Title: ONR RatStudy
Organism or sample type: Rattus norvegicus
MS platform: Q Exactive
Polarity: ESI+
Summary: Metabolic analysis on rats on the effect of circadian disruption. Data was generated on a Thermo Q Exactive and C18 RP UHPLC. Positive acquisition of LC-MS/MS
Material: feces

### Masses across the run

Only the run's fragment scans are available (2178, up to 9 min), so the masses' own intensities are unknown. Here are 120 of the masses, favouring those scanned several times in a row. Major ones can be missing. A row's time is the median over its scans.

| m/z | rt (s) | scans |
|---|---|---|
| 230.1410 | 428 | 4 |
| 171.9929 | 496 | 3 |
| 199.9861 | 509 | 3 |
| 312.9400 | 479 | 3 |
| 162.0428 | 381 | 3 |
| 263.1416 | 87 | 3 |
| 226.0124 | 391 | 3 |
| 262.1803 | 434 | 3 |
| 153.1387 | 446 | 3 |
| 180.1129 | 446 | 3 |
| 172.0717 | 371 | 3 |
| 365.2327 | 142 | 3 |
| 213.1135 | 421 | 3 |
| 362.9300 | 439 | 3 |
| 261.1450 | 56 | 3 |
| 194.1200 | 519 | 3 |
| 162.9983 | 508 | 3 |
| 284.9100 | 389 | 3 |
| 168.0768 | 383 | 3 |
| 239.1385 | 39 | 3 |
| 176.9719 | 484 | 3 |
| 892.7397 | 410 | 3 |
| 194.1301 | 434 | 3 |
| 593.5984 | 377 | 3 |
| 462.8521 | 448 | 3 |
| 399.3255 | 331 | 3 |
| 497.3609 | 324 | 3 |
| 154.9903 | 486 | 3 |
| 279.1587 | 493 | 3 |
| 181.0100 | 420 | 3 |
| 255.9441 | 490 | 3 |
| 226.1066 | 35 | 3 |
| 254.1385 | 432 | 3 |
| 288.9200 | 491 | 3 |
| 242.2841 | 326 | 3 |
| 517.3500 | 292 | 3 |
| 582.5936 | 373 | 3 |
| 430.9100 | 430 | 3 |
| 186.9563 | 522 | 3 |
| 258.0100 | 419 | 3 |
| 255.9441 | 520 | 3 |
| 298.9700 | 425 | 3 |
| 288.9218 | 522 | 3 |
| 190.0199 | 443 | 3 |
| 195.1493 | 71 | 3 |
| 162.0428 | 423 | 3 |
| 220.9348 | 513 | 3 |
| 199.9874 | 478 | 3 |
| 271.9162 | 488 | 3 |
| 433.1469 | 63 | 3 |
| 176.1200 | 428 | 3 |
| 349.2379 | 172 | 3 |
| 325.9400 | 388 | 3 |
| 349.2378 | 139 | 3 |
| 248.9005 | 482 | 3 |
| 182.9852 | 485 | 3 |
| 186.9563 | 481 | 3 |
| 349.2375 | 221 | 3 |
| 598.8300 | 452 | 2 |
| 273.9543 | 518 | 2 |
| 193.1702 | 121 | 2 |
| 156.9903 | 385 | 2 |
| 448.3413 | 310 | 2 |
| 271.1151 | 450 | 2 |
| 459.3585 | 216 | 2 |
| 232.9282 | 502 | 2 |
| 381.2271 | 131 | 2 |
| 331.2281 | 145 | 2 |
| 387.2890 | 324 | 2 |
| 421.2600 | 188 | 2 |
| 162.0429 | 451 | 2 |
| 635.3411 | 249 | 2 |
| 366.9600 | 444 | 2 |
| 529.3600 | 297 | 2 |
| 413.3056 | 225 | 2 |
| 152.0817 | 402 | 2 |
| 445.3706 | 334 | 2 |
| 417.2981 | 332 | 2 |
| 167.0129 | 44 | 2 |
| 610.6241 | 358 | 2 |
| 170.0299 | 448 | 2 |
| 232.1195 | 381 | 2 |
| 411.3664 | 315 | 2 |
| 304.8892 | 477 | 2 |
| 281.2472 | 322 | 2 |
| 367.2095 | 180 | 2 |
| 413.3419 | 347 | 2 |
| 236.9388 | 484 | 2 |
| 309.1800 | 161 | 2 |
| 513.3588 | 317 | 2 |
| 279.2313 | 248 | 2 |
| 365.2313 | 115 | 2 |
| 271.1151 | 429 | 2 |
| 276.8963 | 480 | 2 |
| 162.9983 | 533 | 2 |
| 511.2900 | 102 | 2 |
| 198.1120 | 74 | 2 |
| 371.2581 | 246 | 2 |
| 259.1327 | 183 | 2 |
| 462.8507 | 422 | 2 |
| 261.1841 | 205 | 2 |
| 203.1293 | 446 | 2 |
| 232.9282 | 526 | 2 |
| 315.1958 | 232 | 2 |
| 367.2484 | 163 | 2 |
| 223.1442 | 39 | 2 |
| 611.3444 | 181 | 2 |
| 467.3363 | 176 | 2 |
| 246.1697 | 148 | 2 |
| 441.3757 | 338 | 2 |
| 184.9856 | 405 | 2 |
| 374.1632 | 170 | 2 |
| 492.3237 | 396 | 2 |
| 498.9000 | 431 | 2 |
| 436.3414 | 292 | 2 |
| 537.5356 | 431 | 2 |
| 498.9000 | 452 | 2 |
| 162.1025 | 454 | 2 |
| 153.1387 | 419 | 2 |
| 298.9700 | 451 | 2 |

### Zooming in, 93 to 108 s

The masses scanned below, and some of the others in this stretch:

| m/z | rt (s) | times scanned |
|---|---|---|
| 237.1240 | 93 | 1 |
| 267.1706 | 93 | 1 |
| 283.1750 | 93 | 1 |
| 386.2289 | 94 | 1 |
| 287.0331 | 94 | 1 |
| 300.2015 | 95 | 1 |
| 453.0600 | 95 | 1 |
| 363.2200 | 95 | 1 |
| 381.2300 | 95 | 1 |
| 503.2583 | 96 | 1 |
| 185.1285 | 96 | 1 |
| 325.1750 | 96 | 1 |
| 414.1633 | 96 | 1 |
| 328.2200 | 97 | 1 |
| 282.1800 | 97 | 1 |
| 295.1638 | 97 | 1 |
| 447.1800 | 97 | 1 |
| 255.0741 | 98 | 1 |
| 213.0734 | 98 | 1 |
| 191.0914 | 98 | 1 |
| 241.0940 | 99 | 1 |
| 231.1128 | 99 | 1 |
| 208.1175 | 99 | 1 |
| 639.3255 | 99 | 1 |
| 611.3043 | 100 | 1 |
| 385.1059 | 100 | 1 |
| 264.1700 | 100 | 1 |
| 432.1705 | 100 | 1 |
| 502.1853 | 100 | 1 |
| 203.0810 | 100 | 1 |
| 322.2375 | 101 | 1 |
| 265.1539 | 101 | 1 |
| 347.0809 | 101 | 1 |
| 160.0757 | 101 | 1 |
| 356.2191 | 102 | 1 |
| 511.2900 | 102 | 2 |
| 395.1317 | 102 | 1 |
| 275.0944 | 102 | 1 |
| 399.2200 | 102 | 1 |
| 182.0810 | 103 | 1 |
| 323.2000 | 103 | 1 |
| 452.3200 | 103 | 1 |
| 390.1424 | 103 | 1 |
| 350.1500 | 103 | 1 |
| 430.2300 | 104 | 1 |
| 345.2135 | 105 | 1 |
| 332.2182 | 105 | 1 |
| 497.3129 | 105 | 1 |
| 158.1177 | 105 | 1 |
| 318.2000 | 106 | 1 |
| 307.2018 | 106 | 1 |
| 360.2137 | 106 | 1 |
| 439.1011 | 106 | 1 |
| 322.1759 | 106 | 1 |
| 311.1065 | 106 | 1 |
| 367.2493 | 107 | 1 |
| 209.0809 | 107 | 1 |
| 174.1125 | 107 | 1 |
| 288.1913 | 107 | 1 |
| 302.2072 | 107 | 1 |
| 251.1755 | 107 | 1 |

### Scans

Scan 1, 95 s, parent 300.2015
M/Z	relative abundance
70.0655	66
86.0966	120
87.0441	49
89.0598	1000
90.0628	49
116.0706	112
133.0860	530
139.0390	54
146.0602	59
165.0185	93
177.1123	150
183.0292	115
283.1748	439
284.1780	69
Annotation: Likely Hexaethylene glycol, OCCOCCOCCOCCOCCOCCO (C12H26O7, [M+NH4]+). Estimated probability 0.90.
Structure candidates for C12H26O7 [M+NH4]+, most likely first: Hexaethylene glycol, OCCOCCOCCOCCOCCOCCO (0.90); other (0.10)
Peaks: 283.1748 C12H27O7+ (NH3 lost); 139.0390 C7H7O3+; 133.0860 C6H13O3+ from *CCOCCOCCO; 89.0598 C4H9O2+ from *CCOCCO; 87.0441 C4H7O2+

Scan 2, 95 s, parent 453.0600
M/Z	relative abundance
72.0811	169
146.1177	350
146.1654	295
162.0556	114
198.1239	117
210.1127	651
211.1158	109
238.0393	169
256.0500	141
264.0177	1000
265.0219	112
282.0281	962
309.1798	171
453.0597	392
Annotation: Small ions: 146.1654 C7H20N3+, 72.0811 C4H10N+.

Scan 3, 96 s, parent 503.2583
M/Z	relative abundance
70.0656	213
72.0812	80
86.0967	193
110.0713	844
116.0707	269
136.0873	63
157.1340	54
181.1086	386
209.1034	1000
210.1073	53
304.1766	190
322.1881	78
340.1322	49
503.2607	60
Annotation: C24H35N6O6+; most likely C24H34N6O6 as [M+H]+. No structure assigned. Estimated probability 0.99.
Peaks: 503.2607 C24H35N6O6+ precursor; 322.1881 C15H24N5O3+; 181.1086 C8H13N4O+; 157.1340 C8H17N2O+; 136.0873 C7H10N3+; 116.0707 C5H10NO2+; 110.0713 C5H8N3+; 86.0967 C5H12N+; 72.0812 C4H10N+; 70.0656 C4H8N+

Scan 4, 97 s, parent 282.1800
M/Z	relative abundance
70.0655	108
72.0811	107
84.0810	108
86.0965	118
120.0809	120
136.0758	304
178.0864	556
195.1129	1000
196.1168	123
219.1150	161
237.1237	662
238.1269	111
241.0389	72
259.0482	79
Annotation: C14H24N3O3+; most likely C14H20N2O3 as [M+NH4]+. No structure assigned. Estimated probability 0.93.
Peaks: 237.1237 C12H17N2O3+ (C2H7N lost); 195.1129 C10H15N2O2+ (C4H9NO lost); 178.0864 C10H12NO2+; 136.0758 C8H10NO+; 120.0809 C8H10N+; 86.0965 C5H12N+; 84.0810 C5H10N+; 72.0811 C4H10N+; 70.0655 C4H8N+

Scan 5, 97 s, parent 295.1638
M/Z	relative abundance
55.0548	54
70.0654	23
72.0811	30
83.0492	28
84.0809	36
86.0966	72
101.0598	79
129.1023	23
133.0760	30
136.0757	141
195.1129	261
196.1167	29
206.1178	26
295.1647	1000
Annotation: Composition C15H23N2O4+; not identified further. Estimated probability 1.00.
Peaks: 295.1647 C15H23N2O4+ precursor; 206.1178 C12H16NO2+ (C3H7NO2 lost); 195.1129 C10H15N2O2+; 136.0757 C8H10NO+; 133.0760 C8H9N2+; 129.1023 C6H13N2O+; 101.0598 C5H9O2+; 86.0966 C5H12N+; 84.0809 C5H10N+; 83.0492 C5H7O+; 72.0811 C4H10N+; 70.0654 C4H8N+; 55.0548 C4H7+

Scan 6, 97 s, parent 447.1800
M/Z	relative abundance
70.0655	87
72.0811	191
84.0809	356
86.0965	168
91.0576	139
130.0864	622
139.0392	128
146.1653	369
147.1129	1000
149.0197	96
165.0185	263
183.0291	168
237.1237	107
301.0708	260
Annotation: C22H27N2O8+; most likely C22H26N2O8 as [M+H]+. No structure assigned. Estimated probability 0.91.
Peaks: 301.0708 C16H13O6+; 237.1237 C12H17N2O3+; 183.0291 C8H7O5+; 165.0185 C8H5O4+; 149.0197 C3H5N2O5+; 147.1129 C6H15N2O2+; 139.0392 C7H7O3+; 130.0864 C6H12NO2+; 86.0965 C5H12N+; 84.0809 C5H10N+; 72.0811 C4H10N+; 70.0655 C4H8N+

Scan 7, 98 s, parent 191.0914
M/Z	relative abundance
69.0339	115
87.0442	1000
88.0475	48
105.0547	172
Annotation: C8H15O5+; most likely C8H14O5 as [M+H]+. No structure assigned. Estimated probability 0.96.
Structure candidates for C8H14O5 [M+H]+, most likely first: CC(O)CC(=O)OC(C)CC(=O)O (0.26); other (0.74)
Peaks: 105.0547 C4H9O3+ (C4H6O2 lost); 87.0442 C4H7O2+; 69.0339 C4H5O+

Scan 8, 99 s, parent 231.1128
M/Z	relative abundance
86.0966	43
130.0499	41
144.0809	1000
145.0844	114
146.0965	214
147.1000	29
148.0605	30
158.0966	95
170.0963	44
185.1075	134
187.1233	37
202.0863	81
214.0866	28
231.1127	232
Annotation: C13H15N2O2+; most likely C13H14N2O2 as [M+H]+. No structure assigned. Estimated probability 0.93.
Peaks: 231.1127 C13H15N2O2+ precursor; 202.0863 C12H12NO2+ (CH3N lost); 185.1075 C12H13N2+ (CH2O2 lost); 170.0963 C12H12N+ (CH3NO2 lost); 158.0966 C11H12N+ (C2H3NO2 lost); 146.0965 C10H12N+ (C3H3NO2 lost); 144.0809 C10H10N+ (C3H5NO2 lost)

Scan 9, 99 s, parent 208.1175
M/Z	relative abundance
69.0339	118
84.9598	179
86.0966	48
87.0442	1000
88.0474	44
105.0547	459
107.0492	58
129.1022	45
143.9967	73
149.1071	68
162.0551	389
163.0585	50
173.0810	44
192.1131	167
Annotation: Elutes with scan 7, and the two masses fit one molecule, C8H14O5, as [M+H]+ there and [M+NH4]+ here. The ion is then C8H18NO5+.
Structure candidates for C8H14O5 [M+NH4]+, most likely first: CC(O)CC(=O)OC(C)CC(=O)O (0.18); 4-hydroxybutanoyl 3-hydroxybutanoate, CC(O)CC(=O)OC(=O)CCCO (0.03); other (0.79)
Peaks: 173.0810 C8H13O4+ (H2O + NH3 lost); 107.0492 C7H7O+; 105.0547 C4H9O3+; 87.0442 C4H7O2+; 69.0339 C4H5O+

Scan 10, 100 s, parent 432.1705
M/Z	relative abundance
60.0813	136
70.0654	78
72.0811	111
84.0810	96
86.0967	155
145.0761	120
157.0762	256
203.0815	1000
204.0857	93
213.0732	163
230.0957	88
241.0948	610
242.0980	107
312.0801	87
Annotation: Ranked ion formulas (unconfirmed): C20H26N5O4S+, score 0.12. Small ions: 145.0761 C9H9N2+, 86.0967 C5H12N+, 84.0810 C5H10N+, 72.0811 C4H10N+, 70.0654 C4H8N+, 60.0813 C3H10N+.

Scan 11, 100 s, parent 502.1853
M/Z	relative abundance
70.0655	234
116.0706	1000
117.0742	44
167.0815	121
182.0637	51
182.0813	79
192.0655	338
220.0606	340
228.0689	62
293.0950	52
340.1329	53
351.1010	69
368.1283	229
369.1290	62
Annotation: Small ions: 116.0706 C5H10NO2+, 70.0655 C4H8N+.

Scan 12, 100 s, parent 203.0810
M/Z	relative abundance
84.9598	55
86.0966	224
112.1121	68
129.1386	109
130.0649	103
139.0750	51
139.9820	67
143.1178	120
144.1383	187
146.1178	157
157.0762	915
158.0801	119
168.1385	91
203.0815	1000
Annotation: C11H11N2O2+; most likely C11H10N2O2 as [M+H]+. No structure assigned. Estimated probability 0.70.
Peaks: 203.0815 C11H11N2O2+ precursor; 157.0762 C10H9N2+ (CH2O2 lost); 130.0649 C9H8N+ (C2H3NO2 lost)

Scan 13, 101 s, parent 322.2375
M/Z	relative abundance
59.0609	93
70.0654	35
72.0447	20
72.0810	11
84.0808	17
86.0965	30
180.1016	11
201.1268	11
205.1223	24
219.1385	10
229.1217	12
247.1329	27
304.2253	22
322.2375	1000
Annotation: Best ion formula, uncertain: C19H32NO3+. Estimated probability 0.53.
Structure candidates for C19H31NO3 [M+H]+, most likely first: CCN(CC)CC1C(=O)OC2C1CCC(C)=CCCC1(C)OC21 (0.08); CC1=CCCC2(C)OC2C2OC(=O)C(CN(C)C(C)C)C2CC1 (0.03); other (0.89)
Peaks: 322.2375 C19H32NO3+ precursor; 304.2253 C19H30NO2+ (H2O lost); 219.1385 C14H19O2+; 205.1223 C13H17O2+; 180.1016 C10H14NO2+; 86.0965 C5H12N+; 84.0808 C5H10N+; 72.0810 C4H10N+; 72.0447 C3H6NO+; 70.0654 C4H8N+

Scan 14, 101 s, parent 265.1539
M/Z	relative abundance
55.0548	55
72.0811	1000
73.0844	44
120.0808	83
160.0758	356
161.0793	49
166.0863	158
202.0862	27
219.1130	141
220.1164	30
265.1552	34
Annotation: Comes out with scan 4, and the two masses fit one molecule, C14H20N2O3, as [M+NH4]+ there and [M+H]+ here. [M+H]+ of C14H20N2O3. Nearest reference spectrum Valylphenylalanine, CC(C)C(N)C(=O)NC(Cc1ccccc1)C(=O)O; the fit is partial, so an isomer is as likely.
Peaks: 265.1552 C14H21N2O3+ precursor; 166.0863 C9H12NO2+ (C5H9NO lost); 120.0808 C8H10N+; 72.0811 C4H10N+; 55.0548 C4H7+

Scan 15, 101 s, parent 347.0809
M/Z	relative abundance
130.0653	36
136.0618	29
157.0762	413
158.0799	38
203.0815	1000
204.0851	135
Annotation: Ranked ion formulas (unconfirmed): C15H15N4O4S+, score 0.62. Top candidate: [M+H]+ of C15H14N4O4S. If C15H15N4O4S+: peaks explained: 203.0815 C11H11N2O2+, 157.0762 C10H9N2+.

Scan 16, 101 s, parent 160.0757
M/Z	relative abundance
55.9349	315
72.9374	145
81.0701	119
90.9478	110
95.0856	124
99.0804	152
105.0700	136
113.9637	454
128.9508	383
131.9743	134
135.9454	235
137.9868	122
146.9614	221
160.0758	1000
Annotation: Best ion formula, uncertain: C10H10NO+. Much of the strong signal is not assigned to this ion.

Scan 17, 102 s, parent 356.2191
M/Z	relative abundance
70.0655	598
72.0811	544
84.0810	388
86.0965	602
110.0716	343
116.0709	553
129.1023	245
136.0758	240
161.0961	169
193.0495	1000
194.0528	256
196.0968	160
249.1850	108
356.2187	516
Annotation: C17H30N3O5+; most likely C17H29N3O5 as [M+H]+. No structure assigned. Estimated probability 0.75. Likely class: Carboxylic acids and derivatives. This scan alone may not settle the call.
Peaks: 356.2187 C17H30N3O5+ precursor; 249.1850 C16H25O2+; 196.0968 C10H14NO3+; 193.0495 C10H9O4+; 161.0961 C11H13O+; 136.0758 C8H10NO+; 129.1023 C6H13N2O+; 116.0709 C5H10NO2+; 110.0716 C5H8N3+; 86.0965 C5H12N+; 84.0810 C5H10N+; 72.0811 C4H10N+; 70.0655 C4H8N+

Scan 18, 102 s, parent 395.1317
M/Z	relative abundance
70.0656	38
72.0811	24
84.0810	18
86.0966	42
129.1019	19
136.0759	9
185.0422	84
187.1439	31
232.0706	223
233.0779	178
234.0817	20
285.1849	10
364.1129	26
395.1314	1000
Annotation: Neutral losses: C6H10O5 to 233.0779. Small ions: 86.0966 C5H12N+, 84.0810 C5H10N+, 72.0811 C4H10N+, 70.0656 C4H8N+.

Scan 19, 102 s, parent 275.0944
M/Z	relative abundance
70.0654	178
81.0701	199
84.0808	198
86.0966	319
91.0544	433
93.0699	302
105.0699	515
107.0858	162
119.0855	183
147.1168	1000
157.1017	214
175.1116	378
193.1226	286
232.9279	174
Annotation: Ranked ion formulas (unconfirmed): C15H16ClN2O+, score 0.48. Small ions: 157.1017 C12H13+, 147.1168 C11H15+, 119.0855 C9H11+, 107.0858 C8H11+, 105.0699 C8H9+, 93.0699 C7H9+, 91.0544 C7H7+, 84.0808 C5H10N+, 81.0701 C6H9+, 70.0654 C4H8N+.

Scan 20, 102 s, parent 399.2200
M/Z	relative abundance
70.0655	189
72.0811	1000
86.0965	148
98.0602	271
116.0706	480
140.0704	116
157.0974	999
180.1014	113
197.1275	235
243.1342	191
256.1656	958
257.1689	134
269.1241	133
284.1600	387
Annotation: Small ions: 116.0706 C5H10NO2+, 86.0965 C5H12N+, 72.0811 C4H10N+, 70.0655 C4H8N+.

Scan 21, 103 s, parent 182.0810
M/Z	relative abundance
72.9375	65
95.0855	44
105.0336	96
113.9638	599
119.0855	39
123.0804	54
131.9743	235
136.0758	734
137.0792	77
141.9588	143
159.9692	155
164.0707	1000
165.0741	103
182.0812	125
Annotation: C9H12NO3+; most likely C9H11NO3 as [M+H]+. No structure assigned. Estimated probability 0.89.
Peaks: 182.0812 C9H12NO3+ precursor; 164.0707 C9H10NO2+ (H2O lost); 136.0758 C8H10NO+ (CH2O2 lost); 123.0804 C8H11O+ (CHNO2 lost); 105.0336 C7H5O+ (C2H7NO2 lost); 95.0855 C7H11+ (C2HNO3 lost)

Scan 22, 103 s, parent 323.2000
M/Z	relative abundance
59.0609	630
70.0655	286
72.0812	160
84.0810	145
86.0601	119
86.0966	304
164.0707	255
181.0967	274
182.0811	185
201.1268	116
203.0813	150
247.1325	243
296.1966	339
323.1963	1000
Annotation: Small ions: 86.0966 C5H12N+, 86.0601 C4H8NO+, 84.0810 C5H10N+, 72.0812 C4H10N+, 70.0655 C4H8N+, 59.0609 C2H7N2+.

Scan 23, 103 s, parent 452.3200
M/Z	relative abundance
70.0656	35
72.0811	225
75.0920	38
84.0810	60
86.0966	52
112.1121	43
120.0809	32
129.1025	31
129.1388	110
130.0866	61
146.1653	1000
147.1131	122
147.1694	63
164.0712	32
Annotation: Small ions: 146.1653 C7H20N3+, 129.1388 C7H17N2+, 86.0966 C5H12N+, 84.0810 C5H10N+, 72.0811 C4H10N+.

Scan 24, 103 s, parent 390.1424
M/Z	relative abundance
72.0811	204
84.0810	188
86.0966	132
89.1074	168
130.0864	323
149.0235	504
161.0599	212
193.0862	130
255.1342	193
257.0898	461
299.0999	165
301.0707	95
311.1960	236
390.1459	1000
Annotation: Small ions: 89.1074 C4H13N2+, 86.0966 C5H12N+, 84.0810 C5H10N+, 72.0811 C4H10N+.

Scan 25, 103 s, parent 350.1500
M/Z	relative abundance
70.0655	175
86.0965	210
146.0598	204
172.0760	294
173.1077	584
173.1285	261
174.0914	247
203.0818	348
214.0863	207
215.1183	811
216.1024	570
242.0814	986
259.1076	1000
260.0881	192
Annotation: Ranked ion formulas (unconfirmed): C20H20N3O3+, score 0.49. Small ions: 86.0965 C5H12N+, 70.0655 C4H8N+.

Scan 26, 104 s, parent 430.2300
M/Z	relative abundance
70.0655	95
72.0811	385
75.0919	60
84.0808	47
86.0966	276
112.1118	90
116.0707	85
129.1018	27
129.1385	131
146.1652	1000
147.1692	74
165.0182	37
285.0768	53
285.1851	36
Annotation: Best ion formula, uncertain: C18H32N5O7+. This spectrum alone may not be enough to confirm it. Estimated probability 0.59.
Peaks: 146.1652 C7H20N3+; 129.1385 C7H17N2+; 116.0707 C5H10NO2+; 112.1118 C7H14N+; 86.0966 C5H12N+; 84.0808 C5H10N+; 75.0919 C3H11N2+; 72.0811 C4H10N+; 70.0655 C4H8N+

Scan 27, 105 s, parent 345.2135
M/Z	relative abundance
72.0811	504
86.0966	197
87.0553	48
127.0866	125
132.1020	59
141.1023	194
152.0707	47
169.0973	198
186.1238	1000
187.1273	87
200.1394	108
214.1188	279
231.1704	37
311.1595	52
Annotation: C15H29N4O5+; most likely C15H28N4O5 as [M+H]+. No structure assigned. Estimated probability 0.99.
Structure candidates for C15H28N4O5 [M+H]+, most likely first: Asn-Val-Ile, CCC(C)C(NC(=O)C(NC(=O)C(N)CC(N)=O)C(C)C)C(=O)O (0.11); Asn-Val-Leu, CC(C)CC(NC(=O)C(NC(=O)C(N)CC(N)=O)C(C)C)C(=O)O (0.05); other (0.84)
Peaks: 214.1188 C9H16N3O3+; 200.1394 C9H18N3O2+; 186.1238 C8H16N3O2+; 169.0973 C8H13N2O2+; 152.0707 C8H10NO2+; 141.1023 C7H13N2O+; 132.1020 C6H14NO2+; 127.0866 C6H11N2O+; 87.0553 C3H7N2O+; 86.0966 C5H12N+; 72.0811 C4H10N+

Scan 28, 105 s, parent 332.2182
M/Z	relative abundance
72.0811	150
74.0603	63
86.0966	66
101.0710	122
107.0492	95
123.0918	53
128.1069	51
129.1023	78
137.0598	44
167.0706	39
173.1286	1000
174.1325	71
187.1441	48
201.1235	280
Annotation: C15H30N3O5+; most likely C15H29N3O5 as [M+H]+. No structure assigned. Estimated probability 0.96.
Structure candidates for C15H29N3O5 [M+H]+, most likely first: Thr-Val-Leu, CC(C)CC(NC(=O)C(NC(=O)C(N)C(C)O)C(C)C)C(=O)O (0.20); Thr-Val-Ile, CCC(C)C(NC(=O)C(NC(=O)C(N)C(C)O)C(C)C)C(=O)O (0.14); other (0.66)
Peaks: 201.1235 C9H17N2O3+; 187.1441 C9H19N2O2+; 173.1286 C8H17N2O2+; 137.0598 C8H9O2+; 129.1023 C6H13N2O+; 128.1069 C7H14NO+; 123.0918 C7H11N2+; 107.0492 C7H7O+; 101.0710 C4H9N2O+; 86.0966 C5H12N+; 74.0603 C3H8NO+; 72.0811 C4H10N+

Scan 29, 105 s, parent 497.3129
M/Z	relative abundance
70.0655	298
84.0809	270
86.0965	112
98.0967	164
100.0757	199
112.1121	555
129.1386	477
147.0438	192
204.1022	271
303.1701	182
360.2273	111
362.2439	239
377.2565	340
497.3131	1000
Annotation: C28H41N4O4+; most likely C28H40N4O4 as [M+H]+. No structure assigned. Estimated probability 0.91.
Structure candidates for C28H40N4O4 [M+H]+, most likely first: O=C1CC(c2ccc(O)cc2)NCCCNCCCCN(C(=O)CCc2ccc(O)cc2)CCCN1 (in silico) (0.20); other (0.80)
Peaks: 497.3131 C28H41N4O4+ precursor; 362.2439 C20H32N3O3+; 360.2273 C20H30N3O3+; 303.1701 C17H23N2O3+; 204.1022 C12H14NO2+; 147.0438 C9H7O2+; 129.1386 C7H17N2+; 112.1121 C7H14N+; 100.0757 C5H10NO+; 98.0967 C6H12N+; 86.0965 C5H12N+; 84.0809 C5H10N+; 70.0655 C4H8N+

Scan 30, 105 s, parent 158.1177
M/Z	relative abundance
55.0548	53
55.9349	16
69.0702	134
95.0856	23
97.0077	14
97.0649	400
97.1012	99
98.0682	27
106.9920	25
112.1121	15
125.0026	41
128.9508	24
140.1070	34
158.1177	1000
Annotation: Composition C8H16NO2+; not identified further. Estimated probability 1.00.
Peaks: 158.1177 C8H16NO2+ precursor; 140.1070 C8H14NO+ (H2O lost); 97.1012 C7H13+ (CH3NO2 lost); 97.0649 C6H9O+ (C2H7NO lost); 95.0856 C7H11+ (CH5NO2 lost); 69.0702 C5H9+ (C3H7NO2 lost); 55.0548 C4H7+

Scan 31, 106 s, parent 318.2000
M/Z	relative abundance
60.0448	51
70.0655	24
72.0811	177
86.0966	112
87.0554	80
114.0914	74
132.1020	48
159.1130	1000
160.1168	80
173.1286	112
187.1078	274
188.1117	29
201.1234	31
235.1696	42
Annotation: C14H28N3O5+; most likely C14H27N3O5 as [M+H]+. No structure assigned. Estimated probability 0.98.
Structure candidates for C14H27N3O5 [M+H]+, most likely first: Ser-Val-Leu, CC(C)CC(NC(=O)C(NC(=O)C(N)CO)C(C)C)C(=O)O (0.08); Ser-Val-Ile, CCC(C)C(NC(=O)C(NC(=O)C(N)CO)C(C)C)C(=O)O (0.05); other (0.87)
Peaks: 187.1078 C8H15N2O3+; 173.1286 C8H17N2O2+; 159.1130 C7H15N2O2+; 132.1020 C6H14NO2+; 114.0914 C6H12NO+; 87.0554 C3H7N2O+; 86.0966 C5H12N+; 72.0811 C4H10N+; 60.0448 C2H6NO+

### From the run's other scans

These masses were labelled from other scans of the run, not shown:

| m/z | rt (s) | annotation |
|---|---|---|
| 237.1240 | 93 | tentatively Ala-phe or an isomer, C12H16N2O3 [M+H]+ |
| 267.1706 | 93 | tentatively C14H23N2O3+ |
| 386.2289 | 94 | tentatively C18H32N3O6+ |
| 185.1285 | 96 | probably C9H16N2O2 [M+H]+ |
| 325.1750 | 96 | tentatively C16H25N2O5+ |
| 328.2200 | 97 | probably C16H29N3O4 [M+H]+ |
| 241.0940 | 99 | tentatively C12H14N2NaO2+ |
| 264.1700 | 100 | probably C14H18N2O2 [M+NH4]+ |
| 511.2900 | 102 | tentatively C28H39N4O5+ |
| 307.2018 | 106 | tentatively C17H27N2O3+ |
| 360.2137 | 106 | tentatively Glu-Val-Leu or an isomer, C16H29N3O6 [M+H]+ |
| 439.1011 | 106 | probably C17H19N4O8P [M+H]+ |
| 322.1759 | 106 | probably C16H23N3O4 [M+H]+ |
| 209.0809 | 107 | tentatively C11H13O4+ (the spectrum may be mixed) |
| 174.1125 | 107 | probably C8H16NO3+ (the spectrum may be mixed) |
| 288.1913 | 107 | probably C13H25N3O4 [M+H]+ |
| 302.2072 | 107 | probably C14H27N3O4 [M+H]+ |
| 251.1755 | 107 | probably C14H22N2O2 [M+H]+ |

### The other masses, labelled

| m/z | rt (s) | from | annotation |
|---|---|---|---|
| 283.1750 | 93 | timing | probably [M+H]+ of the molecule that gives 300.2015 (likely Hexaethylene glycol), usually a lab contaminant |
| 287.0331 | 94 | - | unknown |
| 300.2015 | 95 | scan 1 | likely Hexaethylene glycol, C12H26O7 [M+NH4]+, usually a lab contaminant |
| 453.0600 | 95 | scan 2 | unknown |
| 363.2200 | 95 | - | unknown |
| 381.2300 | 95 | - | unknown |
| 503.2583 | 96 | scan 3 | probably C24H34N6O6 [M+H]+ |
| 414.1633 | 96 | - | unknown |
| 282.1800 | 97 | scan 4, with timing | probably [M+NH4]+ of the molecule that gives 265.1539 (tentatively Valylphenylalanine or an isomer) |
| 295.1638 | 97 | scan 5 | C15H23N2O4+ |
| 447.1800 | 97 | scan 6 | probably C22H26N2O8 [M+H]+ |
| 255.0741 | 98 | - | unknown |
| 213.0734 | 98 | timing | probably [M+Na]+ of the molecule that gives 191.0914 (C8H14O5) |
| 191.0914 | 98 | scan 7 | probably C8H14O5 [M+H]+ |
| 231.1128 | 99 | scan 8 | probably C13H14N2O2 [M+H]+ |
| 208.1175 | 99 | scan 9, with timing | probably [M+NH4]+ of the molecule that gives 191.0914 (C8H14O5) |
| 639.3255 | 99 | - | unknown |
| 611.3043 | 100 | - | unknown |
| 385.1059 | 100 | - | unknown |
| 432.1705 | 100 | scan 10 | unknown |
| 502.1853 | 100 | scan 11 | unknown |
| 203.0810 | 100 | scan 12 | probably C11H10N2O2 [M+H]+ |
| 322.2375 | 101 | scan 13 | tentatively C19H32NO3+ |
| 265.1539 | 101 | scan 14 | tentatively Valylphenylalanine or an isomer, C14H20N2O3 [M+H]+ |
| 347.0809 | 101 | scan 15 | unknown |
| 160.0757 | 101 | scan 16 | tentatively C10H10NO+ (the spectrum may be mixed) |
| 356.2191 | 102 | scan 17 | probably C17H29N3O5 [M+H]+ |
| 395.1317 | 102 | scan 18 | unknown |
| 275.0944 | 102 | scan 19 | unknown |
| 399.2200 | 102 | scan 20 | unknown |
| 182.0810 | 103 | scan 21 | probably C9H11NO3 [M+H]+ |
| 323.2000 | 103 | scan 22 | unknown |
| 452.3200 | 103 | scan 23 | unknown |
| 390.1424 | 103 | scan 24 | unknown |
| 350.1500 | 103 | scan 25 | unknown |
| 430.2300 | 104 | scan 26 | tentatively C18H32N5O7+ |
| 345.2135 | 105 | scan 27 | probably C15H28N4O5 [M+H]+ |
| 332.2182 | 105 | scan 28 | probably C15H29N3O5 [M+H]+ |
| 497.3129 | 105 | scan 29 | probably C28H40N4O4 [M+H]+ |
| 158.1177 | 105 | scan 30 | C8H16NO2+ |
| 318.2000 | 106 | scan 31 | probably C14H27N3O5 [M+H]+ |
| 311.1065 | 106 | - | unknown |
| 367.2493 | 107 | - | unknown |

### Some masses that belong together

- At 95 s, 2 masses probably come from one molecule, likely Hexaethylene glycol (C12H26O7), usually a lab contaminant: 300.2015 [M+NH4]+ and 283.1750 [M+H]+.
- At 98 s, 3 masses probably come from one molecule, C8H14O5: 191.0914 [M+H]+, 213.0734 [M+Na]+ and 208.1175 [M+NH4]+.
- At 101 s, 2 masses probably come from one molecule, tentatively Valylphenylalanine or an isomer (C14H20N2O3): 265.1539 [M+H]+ and 282.1800 [M+NH4]+.